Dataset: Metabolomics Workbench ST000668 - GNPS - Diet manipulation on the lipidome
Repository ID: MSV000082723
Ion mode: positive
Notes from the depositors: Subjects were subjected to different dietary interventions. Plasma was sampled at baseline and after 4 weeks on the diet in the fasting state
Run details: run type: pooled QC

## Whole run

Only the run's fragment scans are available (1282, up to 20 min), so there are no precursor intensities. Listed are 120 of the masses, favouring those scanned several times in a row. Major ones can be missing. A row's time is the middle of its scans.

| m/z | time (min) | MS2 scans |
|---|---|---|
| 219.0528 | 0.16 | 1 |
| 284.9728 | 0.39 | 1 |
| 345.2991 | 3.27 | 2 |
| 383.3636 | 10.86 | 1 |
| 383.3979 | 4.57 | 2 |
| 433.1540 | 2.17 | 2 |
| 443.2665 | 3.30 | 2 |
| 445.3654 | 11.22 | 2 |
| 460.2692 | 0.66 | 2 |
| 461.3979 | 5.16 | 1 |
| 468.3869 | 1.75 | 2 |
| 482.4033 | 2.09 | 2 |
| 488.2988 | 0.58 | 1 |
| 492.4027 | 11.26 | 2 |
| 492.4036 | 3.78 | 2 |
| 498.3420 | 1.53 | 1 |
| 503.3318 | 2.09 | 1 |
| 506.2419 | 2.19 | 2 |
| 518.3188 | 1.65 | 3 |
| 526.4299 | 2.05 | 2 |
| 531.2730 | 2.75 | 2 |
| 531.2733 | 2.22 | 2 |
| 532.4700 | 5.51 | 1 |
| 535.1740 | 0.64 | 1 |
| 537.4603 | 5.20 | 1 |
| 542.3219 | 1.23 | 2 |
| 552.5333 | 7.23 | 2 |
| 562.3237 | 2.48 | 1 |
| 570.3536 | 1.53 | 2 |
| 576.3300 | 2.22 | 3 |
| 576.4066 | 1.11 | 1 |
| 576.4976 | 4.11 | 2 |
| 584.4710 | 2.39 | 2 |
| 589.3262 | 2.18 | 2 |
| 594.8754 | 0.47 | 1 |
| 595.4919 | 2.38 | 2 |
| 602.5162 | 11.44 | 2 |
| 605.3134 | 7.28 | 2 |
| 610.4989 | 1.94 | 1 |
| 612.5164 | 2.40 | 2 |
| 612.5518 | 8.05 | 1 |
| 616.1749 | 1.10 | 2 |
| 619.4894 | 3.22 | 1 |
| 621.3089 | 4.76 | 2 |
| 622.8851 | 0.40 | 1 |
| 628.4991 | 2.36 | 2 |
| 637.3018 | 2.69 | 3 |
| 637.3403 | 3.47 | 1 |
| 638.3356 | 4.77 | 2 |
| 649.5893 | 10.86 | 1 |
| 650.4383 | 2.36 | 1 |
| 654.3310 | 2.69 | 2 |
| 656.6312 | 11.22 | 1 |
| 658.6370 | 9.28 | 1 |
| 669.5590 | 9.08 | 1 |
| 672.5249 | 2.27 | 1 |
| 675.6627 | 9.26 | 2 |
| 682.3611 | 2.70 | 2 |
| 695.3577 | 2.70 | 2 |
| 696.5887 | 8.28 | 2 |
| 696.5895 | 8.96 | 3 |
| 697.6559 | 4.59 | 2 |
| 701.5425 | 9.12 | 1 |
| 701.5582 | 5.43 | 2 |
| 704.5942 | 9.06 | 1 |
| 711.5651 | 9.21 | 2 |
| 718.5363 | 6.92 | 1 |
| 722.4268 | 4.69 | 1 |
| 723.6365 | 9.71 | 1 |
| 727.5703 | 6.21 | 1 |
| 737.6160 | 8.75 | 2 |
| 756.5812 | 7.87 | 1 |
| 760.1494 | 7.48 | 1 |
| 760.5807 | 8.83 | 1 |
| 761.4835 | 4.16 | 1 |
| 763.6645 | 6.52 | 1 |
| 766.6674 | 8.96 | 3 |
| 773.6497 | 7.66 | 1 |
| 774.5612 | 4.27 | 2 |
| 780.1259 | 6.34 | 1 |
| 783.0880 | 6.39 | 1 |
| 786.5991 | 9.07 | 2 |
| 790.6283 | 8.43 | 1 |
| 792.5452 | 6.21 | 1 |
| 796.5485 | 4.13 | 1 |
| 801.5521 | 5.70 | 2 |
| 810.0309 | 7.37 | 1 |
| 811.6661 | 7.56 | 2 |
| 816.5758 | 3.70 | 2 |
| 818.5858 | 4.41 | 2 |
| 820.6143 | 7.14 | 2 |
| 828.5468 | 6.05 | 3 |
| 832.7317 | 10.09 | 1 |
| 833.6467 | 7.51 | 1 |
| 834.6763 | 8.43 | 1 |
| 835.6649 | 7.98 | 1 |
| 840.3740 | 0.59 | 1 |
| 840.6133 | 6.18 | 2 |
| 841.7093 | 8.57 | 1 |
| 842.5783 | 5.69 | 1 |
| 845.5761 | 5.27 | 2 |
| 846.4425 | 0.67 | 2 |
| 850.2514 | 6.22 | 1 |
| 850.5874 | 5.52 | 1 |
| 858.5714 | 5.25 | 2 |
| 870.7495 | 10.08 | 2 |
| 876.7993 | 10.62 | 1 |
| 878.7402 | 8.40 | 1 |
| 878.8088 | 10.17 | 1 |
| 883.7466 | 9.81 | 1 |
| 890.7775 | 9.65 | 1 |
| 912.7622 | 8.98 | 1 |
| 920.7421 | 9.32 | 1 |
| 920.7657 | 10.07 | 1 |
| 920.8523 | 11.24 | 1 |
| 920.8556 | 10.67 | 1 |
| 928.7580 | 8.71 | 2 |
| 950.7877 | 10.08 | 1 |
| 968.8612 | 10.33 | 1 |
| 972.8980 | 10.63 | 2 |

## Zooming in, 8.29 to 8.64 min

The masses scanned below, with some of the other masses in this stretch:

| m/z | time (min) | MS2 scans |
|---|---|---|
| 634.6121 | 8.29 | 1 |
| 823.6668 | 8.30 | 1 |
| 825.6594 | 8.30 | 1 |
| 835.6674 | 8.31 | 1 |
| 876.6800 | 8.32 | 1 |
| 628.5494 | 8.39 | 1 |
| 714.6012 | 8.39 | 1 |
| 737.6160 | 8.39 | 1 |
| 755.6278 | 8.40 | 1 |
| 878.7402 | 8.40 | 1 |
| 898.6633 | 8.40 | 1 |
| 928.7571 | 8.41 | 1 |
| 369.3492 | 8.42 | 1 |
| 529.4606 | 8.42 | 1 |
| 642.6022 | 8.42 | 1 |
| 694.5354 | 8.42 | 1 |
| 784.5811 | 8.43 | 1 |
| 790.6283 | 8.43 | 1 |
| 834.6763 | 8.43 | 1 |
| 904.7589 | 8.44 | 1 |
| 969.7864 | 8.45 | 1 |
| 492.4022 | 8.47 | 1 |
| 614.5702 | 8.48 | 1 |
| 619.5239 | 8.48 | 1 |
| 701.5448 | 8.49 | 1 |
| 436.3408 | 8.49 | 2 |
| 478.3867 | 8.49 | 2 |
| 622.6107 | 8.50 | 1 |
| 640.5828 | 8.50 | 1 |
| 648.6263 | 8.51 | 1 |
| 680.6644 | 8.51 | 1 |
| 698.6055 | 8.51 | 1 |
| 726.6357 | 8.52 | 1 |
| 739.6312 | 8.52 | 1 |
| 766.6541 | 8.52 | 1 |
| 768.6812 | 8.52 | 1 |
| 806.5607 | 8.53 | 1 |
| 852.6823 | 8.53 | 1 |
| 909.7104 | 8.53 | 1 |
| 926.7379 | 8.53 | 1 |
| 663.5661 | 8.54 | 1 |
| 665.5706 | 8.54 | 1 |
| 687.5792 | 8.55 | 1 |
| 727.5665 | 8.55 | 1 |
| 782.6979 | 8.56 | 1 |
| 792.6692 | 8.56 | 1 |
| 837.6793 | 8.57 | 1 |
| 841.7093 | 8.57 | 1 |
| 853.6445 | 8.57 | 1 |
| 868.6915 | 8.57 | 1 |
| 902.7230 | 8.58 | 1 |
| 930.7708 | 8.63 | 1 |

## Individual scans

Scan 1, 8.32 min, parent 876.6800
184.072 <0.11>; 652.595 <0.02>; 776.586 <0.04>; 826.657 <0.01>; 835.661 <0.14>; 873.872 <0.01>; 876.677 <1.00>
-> Level 3: PC O-44:6 | C52H94NO7P | [M+H]+.
Annotated peaks:
- 184.072: C5H15NO4P+
- 835.661: C50H92O7P+
- 876.677: C52H95NO7P+ (precursor)

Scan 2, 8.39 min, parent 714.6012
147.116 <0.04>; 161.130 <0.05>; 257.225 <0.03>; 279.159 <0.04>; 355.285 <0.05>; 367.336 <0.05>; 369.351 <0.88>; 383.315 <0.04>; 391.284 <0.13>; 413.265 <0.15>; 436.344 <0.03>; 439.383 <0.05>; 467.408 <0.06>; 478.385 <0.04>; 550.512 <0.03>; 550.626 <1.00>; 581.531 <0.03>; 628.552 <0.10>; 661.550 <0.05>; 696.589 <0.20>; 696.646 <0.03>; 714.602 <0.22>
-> Tentative composition C45H80NO5+. Another ion of the same compound would help confirm this.

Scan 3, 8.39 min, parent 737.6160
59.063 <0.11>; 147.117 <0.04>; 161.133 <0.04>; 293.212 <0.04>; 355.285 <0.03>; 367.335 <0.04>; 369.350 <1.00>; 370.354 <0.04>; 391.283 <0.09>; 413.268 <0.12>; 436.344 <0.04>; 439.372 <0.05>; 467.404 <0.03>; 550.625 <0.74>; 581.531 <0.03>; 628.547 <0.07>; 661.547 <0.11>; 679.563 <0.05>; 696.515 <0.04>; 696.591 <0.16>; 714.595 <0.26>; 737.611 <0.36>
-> Composition C47H81N2O4+; not identified further. Another ion of the same compound would help confirm this.
Annotated peaks:
- 161.133: C12H17+
- 369.350: C27H45+
- 391.283: C24H39O4+
- 413.268: C26H37O4+
- 628.547: C44H70NO+
- 679.563: C45H75O4+
- 696.591: C45H78NO4+
- 737.611: C47H81N2O4+ (precursor)

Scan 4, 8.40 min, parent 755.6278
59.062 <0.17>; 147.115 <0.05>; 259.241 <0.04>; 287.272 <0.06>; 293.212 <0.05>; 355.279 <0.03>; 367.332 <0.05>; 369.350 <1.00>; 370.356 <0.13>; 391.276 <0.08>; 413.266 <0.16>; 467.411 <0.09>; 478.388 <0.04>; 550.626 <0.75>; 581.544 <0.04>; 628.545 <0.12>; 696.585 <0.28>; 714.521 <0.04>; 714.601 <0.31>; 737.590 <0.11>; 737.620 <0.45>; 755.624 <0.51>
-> Precursor loses H2O to 737.620. Tentative formulas, best first: C47H83N2O5+, score 0.14.

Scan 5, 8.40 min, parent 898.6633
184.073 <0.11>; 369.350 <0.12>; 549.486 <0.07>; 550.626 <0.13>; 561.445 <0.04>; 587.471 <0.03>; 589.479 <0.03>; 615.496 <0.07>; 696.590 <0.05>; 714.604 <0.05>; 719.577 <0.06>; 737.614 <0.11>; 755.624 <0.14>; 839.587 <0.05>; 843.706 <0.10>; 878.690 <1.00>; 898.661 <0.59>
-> Elutes with scan 1, and the two masses fit one molecule, C52H94NO7P, as [M+H]+ there and [M+Na]+ here. So this ion is probably C52H94NNaO7P+.

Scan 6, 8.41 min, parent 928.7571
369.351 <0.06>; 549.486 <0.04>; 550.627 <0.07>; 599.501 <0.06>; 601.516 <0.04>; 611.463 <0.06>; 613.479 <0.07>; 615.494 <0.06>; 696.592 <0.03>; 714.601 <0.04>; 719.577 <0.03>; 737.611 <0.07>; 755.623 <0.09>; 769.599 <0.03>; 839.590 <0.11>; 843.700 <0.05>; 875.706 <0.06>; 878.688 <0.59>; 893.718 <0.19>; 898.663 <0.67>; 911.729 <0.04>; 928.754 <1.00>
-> Tentative composition C57H102NO8+. A better scan would help confirm this. Much of the strong signal is not assigned to this ion.

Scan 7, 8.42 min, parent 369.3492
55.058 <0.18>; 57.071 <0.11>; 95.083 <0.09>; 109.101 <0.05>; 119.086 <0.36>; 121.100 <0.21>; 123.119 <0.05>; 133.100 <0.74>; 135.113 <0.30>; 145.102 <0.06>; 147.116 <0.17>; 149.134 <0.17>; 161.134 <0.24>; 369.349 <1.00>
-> Composition C27H45+; not identified further. May be an in-source fragment.
Annotated peaks:
- 109.101: C8H13+
- 119.086: C9H11+
- 121.100: C9H13+
- 133.100: C10H13+
- 145.102: C11H13+
- 147.116: C11H15+
- 369.349: C27H45+ (precursor)

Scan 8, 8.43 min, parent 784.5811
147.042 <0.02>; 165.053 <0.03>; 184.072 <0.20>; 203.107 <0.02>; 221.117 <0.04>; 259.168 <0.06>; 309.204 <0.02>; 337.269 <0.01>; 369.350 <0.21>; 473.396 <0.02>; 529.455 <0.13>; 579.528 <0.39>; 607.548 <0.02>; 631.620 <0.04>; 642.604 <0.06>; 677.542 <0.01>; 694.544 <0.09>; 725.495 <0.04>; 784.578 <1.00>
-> Likely formula C44H82NO8P ([M+H]+, ion C44H83NO8P+). Class: Glycerophospholipids.
Annotated peaks:
- 165.053: C9H9O3+
- 184.072: C5H15NO4P+
- 203.107: C13H15O2+
- 221.117: C13H17O3+
- 259.168: C17H23O2+
- 309.204: C18H29O4+
- 369.350: C27H45+
- 473.396: C31H53O3+
- 607.548: C42H71O2+
- 694.544: C44H72NO5+
- 784.578: C44H83NO8P+ (precursor)

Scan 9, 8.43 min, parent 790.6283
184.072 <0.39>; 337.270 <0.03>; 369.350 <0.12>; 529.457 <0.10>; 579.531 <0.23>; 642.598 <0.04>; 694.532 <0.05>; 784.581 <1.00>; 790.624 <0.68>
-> Composition C44H89NO8P+; not identified further.

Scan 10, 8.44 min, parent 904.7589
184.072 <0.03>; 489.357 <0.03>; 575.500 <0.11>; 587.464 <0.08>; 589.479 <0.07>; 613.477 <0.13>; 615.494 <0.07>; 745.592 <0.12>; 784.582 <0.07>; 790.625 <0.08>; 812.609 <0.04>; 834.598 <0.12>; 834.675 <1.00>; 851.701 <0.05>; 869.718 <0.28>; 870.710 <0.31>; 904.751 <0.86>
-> Composition C55H102NO8+; not identified further. Class: Glycerolipids. A better scan would help confirm this.
Annotated peaks:
- 575.500: C37H67O4+
- 587.464: C37H63O5+
- 589.479: C37H65O5+
- 615.494: C39H67O5+
- 745.592: C46H81O7+
- 834.675: C50H92NO8+
- 869.718: C55H97O7+
- 870.710: C54H96NO7+
- 904.751: C55H102NO8+ (precursor)

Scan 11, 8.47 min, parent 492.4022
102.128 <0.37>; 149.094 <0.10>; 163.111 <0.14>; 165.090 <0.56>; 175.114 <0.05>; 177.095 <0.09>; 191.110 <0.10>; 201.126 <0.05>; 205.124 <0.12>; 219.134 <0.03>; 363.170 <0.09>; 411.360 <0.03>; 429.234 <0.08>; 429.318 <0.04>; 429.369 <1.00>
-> Composition C30H54NO4+; not identified further.
Annotated peaks:
- 163.111: C11H15O+
- 165.090: C10H13O2+
- 201.126: C14H17O+
- 205.124: C13H17O2+
- 429.369: C29H49O2+

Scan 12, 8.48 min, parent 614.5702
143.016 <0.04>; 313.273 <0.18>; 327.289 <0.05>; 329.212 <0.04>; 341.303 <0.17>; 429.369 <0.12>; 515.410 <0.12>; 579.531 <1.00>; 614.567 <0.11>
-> Tentative composition C37H76NO5+.
Annotated peaks:
- 313.273: C19H37O3+
- 327.289: C20H39O3+
- 341.303: C21H41O3+
- 579.531: C37H71O4+
- 614.567: C37H76NO5+ (precursor)

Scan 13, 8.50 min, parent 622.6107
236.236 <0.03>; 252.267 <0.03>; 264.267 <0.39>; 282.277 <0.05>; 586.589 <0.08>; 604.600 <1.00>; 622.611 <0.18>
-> Cer 18:1;O2/22:0, C40H79NO3, [M+H]+; ceramide by its class-specific fragments.
Annotated peaks:
- 264.267: C18H34N+
- 282.277: C18H36NO+
- 586.589: C40H76NO+
- 604.600: C40H78NO2+
- 622.611: C40H80NO3+ (precursor)

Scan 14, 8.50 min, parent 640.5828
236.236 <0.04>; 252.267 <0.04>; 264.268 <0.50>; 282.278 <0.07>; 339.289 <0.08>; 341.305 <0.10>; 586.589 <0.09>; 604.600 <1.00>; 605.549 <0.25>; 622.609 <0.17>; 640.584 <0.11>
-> Composition C39H78NO5+; not identified further. Much of the strong signal is not assigned to this ion.

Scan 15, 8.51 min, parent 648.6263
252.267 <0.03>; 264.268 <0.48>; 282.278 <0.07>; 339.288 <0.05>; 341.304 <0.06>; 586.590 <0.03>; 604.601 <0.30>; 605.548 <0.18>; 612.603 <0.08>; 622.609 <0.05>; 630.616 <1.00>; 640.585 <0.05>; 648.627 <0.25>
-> The fragments point to ceramide: Cer 18:1;O2/24:1, C42H81NO3, [M+H]+.
Annotated peaks:
- 264.268: C18H34N+
- 282.278: C18H36NO+
- 339.288: C21H39O3+
- 341.304: C21H41O3+
- 604.601: C40H78NO2+
- 612.603: C42H78NO+
- 622.609: C40H80NO3+
- 630.616: C42H80NO2+
- 648.627: C42H82NO3+ (precursor)

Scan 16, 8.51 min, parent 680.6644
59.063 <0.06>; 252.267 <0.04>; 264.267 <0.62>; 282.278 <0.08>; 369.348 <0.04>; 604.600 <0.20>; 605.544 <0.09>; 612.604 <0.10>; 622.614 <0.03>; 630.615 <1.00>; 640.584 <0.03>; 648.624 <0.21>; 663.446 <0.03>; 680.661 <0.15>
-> Reads as inorganic or metal-containing ion. A better scan would help confirm this.

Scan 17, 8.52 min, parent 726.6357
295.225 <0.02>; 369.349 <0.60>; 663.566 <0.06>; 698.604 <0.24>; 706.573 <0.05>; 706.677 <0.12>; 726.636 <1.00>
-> Tentative composition C47H84NO4+.
Annotated peaks:
- 369.349: C27H45+
- 663.566: C45H75O3+
- 698.604: C45H80NO4+
- 726.636: C47H84NO4+ (precursor)

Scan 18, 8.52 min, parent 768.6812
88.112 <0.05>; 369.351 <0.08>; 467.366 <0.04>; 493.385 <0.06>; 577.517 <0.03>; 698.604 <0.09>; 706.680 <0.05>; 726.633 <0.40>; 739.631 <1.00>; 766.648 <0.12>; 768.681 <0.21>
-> Precursor loses C3H6 to 726.633. By mass alone: 88.112 C5H14N+.

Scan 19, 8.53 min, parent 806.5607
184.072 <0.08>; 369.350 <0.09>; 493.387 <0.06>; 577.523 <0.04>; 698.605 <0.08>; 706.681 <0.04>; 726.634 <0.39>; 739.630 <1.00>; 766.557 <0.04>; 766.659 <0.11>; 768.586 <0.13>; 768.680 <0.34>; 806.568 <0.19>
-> Tentative composition C46H81NO8P+. A better scan would help confirm this. Much of the strong signal is not assigned to this ion.

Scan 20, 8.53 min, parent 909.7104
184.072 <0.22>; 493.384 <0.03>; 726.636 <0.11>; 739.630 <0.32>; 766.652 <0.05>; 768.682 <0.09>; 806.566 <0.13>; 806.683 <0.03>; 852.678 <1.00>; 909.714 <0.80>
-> Tentative composition C55H98NaO8+.

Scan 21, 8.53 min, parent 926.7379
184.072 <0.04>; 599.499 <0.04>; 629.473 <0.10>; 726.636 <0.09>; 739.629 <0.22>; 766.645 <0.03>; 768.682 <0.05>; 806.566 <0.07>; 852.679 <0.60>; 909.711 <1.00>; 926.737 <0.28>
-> Tentative composition C55H101NNaO8+. Another ion of the same compound would help confirm this.
Annotated peaks:
- 909.711: C55H98NaO8+
- 926.737: C55H101NNaO8+ (precursor)

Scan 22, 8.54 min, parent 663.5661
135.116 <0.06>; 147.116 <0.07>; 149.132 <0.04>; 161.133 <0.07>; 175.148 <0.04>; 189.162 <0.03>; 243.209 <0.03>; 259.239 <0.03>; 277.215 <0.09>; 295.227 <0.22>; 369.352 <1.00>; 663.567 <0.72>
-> Likely formula C45H74O3 ([M+H]+, ion C45H75O3+). Class: Steroids and steroid derivatives.
Annotated peaks:
- 135.116: C10H15+
- 147.116: C11H15+
- 161.133: C12H17+
- 175.148: C13H19+
- 277.215: C18H29O2+
- 295.227: C18H31O3+
- 369.352: C27H45+
- 663.567: C45H75O3+ (precursor)
Structure candidates for C45H74O3 [M+H]+, most likely first:
- 0.14 CCCCCc1oc(CCCCCCC(=O)OC2CCC3(C)C(=CCC4C3CCC3(C)C(C(C)CCCC(C)C)CCC43)C2)c(C)c1C
- 0.86 something else

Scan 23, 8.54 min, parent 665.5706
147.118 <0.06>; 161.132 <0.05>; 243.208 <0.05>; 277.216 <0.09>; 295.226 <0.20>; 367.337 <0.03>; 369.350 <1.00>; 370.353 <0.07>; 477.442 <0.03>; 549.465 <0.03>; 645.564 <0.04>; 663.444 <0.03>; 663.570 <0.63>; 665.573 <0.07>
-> By mass alone: 161.132 C12H17+, 147.118 C11H15+.

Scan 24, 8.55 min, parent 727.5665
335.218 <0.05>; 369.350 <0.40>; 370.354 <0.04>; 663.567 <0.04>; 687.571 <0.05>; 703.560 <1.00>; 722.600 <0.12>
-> Tentative composition C47H76NaO4+. Another ion of the same compound would help confirm this.

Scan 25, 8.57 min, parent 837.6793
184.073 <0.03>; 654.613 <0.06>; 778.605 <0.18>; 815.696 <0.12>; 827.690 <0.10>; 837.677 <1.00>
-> Probably SM 42:1;O2, C47H95N2O6P, as [M+Na]+.
Annotated peaks:
- 778.605: C44H86NNaO6P+
- 837.677: C47H95N2NaO6P+ (precursor)

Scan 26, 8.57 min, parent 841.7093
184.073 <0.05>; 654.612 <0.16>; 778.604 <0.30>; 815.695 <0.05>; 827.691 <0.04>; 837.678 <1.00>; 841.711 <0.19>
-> Tentative composition C49H98N2O6P+. Much of the strong signal is not assigned to this ion.

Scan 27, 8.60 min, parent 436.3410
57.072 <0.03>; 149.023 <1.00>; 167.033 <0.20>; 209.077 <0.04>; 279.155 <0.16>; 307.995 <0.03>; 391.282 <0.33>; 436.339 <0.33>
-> Likely formula C26H42O4 ([M+NH4]+, ion C26H46NO4+). Class: Benzene and substituted derivatives.
Annotated peaks:
- 149.023: C8H5O3+
- 167.033: C8H7O4+
- 391.282: C24H39O4+
- 436.339: C26H46NO4+ (precursor)

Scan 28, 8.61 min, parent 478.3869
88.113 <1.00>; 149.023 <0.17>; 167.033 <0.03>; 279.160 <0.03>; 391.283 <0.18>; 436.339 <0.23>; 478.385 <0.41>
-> Tentative composition C29H52NO4+.
Annotated peaks:
- 88.113: C5H14N+
- 149.023: C8H5O3+
- 391.283: C24H39O4+
- 436.339: C26H46NO4+
- 478.385: C29H52NO4+ (precursor)

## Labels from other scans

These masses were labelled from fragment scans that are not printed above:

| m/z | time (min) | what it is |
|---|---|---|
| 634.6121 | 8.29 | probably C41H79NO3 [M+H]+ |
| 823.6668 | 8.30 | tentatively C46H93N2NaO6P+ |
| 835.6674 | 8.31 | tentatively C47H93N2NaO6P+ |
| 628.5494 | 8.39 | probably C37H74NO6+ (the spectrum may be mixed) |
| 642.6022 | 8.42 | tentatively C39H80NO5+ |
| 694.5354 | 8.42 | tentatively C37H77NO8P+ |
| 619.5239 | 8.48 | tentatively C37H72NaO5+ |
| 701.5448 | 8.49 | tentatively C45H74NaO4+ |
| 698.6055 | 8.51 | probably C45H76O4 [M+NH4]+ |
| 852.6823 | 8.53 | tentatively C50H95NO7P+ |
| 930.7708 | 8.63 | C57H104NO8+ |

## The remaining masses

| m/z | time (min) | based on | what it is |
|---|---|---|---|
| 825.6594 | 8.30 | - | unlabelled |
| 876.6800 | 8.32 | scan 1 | PC O-44:6, C52H94NO7P [M+H]+ |
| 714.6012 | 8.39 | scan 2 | tentatively C45H80NO5+ |
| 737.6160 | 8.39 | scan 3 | probably C47H81N2O4+ |
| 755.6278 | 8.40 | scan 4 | unlabelled |
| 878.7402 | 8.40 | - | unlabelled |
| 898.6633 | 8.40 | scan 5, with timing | probably [M+Na]+ of the molecule that gives 876.6800 (PC O-44:6) |
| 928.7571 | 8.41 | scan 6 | tentatively C57H102NO8+ (the spectrum may be mixed) |
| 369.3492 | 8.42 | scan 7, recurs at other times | C27H45+ (perhaps background, or a peak's tail) |
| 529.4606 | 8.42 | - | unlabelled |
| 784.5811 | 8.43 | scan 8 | probably C44H82NO8P [M+H]+ |
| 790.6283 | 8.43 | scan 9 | probably C44H89NO8P+ |
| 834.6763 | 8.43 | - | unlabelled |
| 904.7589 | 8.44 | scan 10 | probably C55H102NO8+ |
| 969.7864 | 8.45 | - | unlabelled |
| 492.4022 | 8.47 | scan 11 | C30H54NO4+ |
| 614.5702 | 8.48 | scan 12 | tentatively C37H76NO5+ |
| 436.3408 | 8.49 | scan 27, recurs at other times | probably C26H42O4 [M+NH4]+ (perhaps background, or a peak's tail) |
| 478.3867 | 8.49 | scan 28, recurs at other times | tentatively C29H52NO4+ (perhaps background, or a peak's tail) |
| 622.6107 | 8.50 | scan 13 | Cer 18:1;O2/22:0, C40H79NO3 [M+H]+ |
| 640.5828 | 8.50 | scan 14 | probably C39H78NO5+ (the spectrum may be mixed) |
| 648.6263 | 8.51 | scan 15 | Cer 18:1;O2/24:1, C42H81NO3 [M+H]+ |
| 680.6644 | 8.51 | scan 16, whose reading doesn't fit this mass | unlabelled |
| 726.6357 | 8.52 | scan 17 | tentatively C47H84NO4+ |
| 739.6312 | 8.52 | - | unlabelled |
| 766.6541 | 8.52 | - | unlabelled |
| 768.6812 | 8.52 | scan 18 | unlabelled |
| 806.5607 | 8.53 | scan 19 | tentatively C46H81NO8P+ (the spectrum may be mixed) |
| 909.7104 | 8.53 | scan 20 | tentatively C55H98NaO8+ |
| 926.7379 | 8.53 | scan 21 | tentatively C55H101NNaO8+ |
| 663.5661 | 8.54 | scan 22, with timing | probably [M+H-H2O]+ of the molecule that gives 698.6055 (C45H76O4) |
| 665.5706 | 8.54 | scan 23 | unlabelled |
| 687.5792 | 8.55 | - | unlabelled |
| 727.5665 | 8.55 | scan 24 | tentatively C47H76NaO4+ |
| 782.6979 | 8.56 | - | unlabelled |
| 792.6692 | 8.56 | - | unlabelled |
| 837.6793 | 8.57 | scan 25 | likely SM 42:1;O2, C47H95N2O6P [M+Na]+ |
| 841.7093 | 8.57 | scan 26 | tentatively C49H98N2O6P+ (the spectrum may be mixed) |
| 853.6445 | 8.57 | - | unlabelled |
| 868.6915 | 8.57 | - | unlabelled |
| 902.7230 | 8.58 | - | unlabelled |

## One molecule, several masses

- At 8.32 min, 2 masses probably come from one molecule, PC O-44:6 (C52H94NO7P): 876.6800 [M+H]+ and 898.6633 [M+Na]+.
- At 8.51 min, 2 masses probably come from one molecule, C45H76O4: 698.6055 [M+NH4]+ and 663.5661 [M+H-H2O]+.